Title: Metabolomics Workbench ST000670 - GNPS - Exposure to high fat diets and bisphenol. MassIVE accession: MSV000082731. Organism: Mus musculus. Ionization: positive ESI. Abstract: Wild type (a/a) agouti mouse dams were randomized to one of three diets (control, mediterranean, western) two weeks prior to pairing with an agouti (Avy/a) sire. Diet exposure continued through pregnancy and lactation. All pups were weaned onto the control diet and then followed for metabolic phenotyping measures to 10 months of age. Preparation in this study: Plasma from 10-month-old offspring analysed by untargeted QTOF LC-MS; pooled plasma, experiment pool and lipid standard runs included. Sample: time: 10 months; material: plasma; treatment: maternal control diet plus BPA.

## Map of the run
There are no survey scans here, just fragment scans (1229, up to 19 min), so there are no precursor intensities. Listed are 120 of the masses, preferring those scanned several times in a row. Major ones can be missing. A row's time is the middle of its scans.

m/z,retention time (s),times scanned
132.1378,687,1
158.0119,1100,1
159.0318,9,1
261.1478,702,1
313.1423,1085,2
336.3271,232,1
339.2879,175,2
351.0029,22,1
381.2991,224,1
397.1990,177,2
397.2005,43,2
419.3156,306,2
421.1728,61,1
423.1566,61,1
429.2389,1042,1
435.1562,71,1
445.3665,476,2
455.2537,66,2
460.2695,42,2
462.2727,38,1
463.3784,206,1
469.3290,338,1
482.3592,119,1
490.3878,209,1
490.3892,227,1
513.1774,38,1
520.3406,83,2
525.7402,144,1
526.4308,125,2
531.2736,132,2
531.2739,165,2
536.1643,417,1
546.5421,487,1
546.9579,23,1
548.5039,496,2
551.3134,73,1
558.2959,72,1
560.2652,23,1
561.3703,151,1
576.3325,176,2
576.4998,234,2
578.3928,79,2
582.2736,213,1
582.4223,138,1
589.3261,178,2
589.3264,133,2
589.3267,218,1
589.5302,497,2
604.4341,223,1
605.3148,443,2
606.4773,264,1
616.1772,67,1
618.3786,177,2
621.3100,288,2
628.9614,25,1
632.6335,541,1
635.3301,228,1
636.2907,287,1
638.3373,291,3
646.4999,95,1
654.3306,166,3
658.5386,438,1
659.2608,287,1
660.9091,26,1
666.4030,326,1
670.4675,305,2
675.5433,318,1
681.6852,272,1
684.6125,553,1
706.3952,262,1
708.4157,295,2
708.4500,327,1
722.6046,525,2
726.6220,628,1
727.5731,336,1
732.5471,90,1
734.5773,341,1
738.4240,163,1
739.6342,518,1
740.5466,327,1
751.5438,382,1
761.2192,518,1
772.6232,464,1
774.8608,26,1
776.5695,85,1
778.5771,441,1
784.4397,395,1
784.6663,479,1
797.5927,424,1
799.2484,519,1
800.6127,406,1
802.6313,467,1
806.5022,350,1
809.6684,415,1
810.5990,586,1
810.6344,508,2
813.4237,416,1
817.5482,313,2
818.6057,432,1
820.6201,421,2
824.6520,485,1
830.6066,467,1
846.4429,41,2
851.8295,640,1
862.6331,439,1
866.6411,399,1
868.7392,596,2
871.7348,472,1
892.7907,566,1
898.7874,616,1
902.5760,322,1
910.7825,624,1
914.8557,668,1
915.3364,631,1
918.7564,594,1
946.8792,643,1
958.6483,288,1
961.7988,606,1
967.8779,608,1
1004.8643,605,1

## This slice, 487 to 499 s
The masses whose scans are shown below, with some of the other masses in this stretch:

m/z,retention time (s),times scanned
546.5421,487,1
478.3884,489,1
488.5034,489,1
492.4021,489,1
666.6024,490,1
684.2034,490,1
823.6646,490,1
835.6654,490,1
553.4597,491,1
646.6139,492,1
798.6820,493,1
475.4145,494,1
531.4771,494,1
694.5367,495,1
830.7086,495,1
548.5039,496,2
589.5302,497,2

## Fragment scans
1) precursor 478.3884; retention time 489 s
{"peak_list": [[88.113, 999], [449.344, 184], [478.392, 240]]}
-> Tentative composition C29H52NO4+. (p = 0.59).
Peak formulas, by exact mass:
478.392: C29H52NO4+ (precursor)
88.113: C5H14N+

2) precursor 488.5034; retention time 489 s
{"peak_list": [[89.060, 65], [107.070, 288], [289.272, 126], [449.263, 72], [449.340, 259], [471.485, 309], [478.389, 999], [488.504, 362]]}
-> Composition C30H66NO3+; not identified further. A better scan would help confirm this. Some main peaks are unassigned, so the spectrum may be mixed.

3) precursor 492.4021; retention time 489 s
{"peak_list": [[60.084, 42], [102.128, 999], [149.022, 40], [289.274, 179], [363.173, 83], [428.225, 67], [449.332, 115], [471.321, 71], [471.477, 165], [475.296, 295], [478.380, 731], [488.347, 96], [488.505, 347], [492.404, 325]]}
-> Tentative composition C30H54NO4+. A better scan would help confirm this.

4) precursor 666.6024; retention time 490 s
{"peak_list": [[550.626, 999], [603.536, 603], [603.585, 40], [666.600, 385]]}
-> Tentative composition C41H80NO5+. (p = 0.71).
Peak formulas, by exact mass:
666.600: C41H80NO5+ (precursor)
603.536: C39H71O4+
550.626: C38H80N+

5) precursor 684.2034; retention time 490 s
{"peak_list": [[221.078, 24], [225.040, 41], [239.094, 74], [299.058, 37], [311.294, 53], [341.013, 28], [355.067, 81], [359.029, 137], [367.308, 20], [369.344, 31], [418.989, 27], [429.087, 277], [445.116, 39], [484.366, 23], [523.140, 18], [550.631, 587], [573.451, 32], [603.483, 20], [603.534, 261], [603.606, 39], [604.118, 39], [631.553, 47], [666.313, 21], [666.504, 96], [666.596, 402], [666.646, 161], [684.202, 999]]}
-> Reads as siloxane background ion. A better scan would help confirm this. (p = 0.93)

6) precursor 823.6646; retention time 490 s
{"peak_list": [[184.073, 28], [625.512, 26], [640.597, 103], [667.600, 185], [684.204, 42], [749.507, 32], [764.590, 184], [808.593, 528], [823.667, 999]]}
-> Composition C46H93N2NaO6P+; not identified further. A better scan would help confirm this.

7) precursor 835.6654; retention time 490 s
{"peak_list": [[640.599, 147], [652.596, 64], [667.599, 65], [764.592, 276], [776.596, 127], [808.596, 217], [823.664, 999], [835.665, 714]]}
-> C47H93N2NaO6P+; most likely C47H93N2O6P as [M+Na]+. No structure assigned. (p = 0.95). Class: Sphingolipids.
Peak formulas, by exact mass:
835.665: C47H93N2NaO6P+ (precursor)
776.596: C44H84NNaO6P+
764.592: C43H84NNaO6P+

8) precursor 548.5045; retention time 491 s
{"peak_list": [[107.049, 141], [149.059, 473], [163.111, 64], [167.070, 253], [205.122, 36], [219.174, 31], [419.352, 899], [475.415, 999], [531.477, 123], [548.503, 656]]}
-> [M+NH4]+ of C35H62O3; probably Irganox 1076, CCCCCCCCCCCCCCCCCCOC(=O)CCc1cc(C(C)(C)C)c(O)c(C(C)(C)C)c1 or a near isomer. (p = 0.77). Class: Fatty Acyls.
Peak formulas, by exact mass:
548.503: C35H66NO3+ (precursor)
531.477: C35H63O3+
475.415: C31H55O3+
419.352: C27H47O3+
167.070: C9H11O3+
163.111: C11H15O+
149.059: C9H9O2+
107.049: C7H7O+

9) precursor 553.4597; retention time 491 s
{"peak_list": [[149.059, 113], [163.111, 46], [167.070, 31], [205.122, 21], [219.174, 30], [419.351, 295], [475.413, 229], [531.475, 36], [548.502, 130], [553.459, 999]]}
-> [M+Na]+ of C35H62O3; probably Irganox 1076, CCCCCCCCCCCCCCCCCCOC(=O)CCc1cc(C(C)(C)C)c(O)c(C(C)(C)C)c1 or a near isomer. (p = 0.72). Class: Fatty Acyls. Another ion of the same compound would help confirm this.
Peak formulas, by exact mass:
553.459: C35H62NaO3+ (precursor)
219.174: C15H23O+
205.122: C13H17O2+
167.070: C9H11O3+
163.111: C11H15O+
149.059: C9H9O2+

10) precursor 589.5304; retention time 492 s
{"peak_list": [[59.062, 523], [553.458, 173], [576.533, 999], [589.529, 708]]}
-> Composition C37H69N2O3+; not identified further. Another ion of the same compound would help confirm this. Some main peaks are unassigned, so the spectrum may be mixed.

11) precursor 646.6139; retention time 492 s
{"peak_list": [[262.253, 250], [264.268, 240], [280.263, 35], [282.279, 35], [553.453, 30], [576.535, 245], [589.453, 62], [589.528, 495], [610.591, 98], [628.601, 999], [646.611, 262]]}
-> A weak lead: Cer 42:3;O2, C42H79NO3, [M+H]+. (p = 0.54).
Peak formulas, by exact mass:
646.611: C42H80NO3+ (precursor)
628.601: C42H78NO2+
610.591: C42H76NO+
576.535: C37H70NO3+
264.268: C18H34N+
262.253: C18H32N+

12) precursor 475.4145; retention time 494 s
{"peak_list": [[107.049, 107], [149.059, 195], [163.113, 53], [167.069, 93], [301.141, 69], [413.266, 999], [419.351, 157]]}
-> Tentative composition C31H55O3+. Some main peaks are unassigned, so the spectrum may be mixed.

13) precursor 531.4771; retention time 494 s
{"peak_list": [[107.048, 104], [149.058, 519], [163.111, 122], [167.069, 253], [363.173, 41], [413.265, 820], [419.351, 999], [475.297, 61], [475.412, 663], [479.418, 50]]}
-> Elutes with scan 8, and together they fit one molecule, C35H62O3, as [M+NH4]+ there and [M+H]+ here. Tentatively Irganox 1076, CCCCCCCCCCCCCCCCCCOC(=O)CCc1cc(C(C)(C)C)c(O)c(C(C)(C)C)c1 or a related isomer (C35H62O3, [M+H]+). (p = 0.54). Class: Fatty Acyls. A better scan would help confirm this.
Peak formulas, by exact mass:
475.412: C31H55O3+
419.351: C27H47O3+
167.069: C9H11O3+
107.048: C7H7O+

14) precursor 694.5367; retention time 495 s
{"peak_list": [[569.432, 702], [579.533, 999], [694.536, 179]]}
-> Tentative composition C37H77NO8P+. A better scan would help confirm this.

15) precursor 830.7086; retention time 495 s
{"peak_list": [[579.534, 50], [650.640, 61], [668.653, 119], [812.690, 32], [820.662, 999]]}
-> Tentative composition C48H96NO9+. Some main peaks are unassigned, so the spectrum may be mixed.

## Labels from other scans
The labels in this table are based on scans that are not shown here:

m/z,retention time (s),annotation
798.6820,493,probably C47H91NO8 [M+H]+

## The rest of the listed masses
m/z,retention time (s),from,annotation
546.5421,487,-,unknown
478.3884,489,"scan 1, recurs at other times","tentatively C29H52NO4+ (perhaps background, or a peak's tail)"
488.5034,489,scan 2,probably C30H66NO3+ (the spectrum may be mixed)
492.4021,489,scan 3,tentatively C30H54NO4+
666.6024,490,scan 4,tentatively C41H80NO5+
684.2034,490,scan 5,probably a siloxane background ion
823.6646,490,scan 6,probably C46H93N2NaO6P+
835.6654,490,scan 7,probably C47H93N2O6P [M+Na]+
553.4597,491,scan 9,"likely Irganox 1076 or an isomer, C35H62O3 [M+Na]+, usually a lab contaminant"
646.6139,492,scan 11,"tentatively Cer 42:3;O2, C42H79NO3 [M+H]+"
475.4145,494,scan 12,tentatively C31H55O3+ (the spectrum may be mixed)
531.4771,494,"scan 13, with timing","probably [M+H]+ of the molecule that gives 548.5039 (likely Irganox 1076 or an isomer), usually a lab contaminant"
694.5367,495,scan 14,tentatively C37H77NO8P+
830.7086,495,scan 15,tentatively C48H96NO9+ (the spectrum may be mixed)
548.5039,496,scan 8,"likely Irganox 1076 or an isomer, C35H62O3 [M+NH4]+, usually a lab contaminant"
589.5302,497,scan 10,probably C37H69N2O3+ (the spectrum may be mixed)

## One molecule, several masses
- At 496 s, 2 masses probably come from one molecule, likely Irganox 1076 or an isomer (C35H62O3), usually a lab contaminant: 548.5039 [M+NH4]+ and 531.4771 [M+H]+.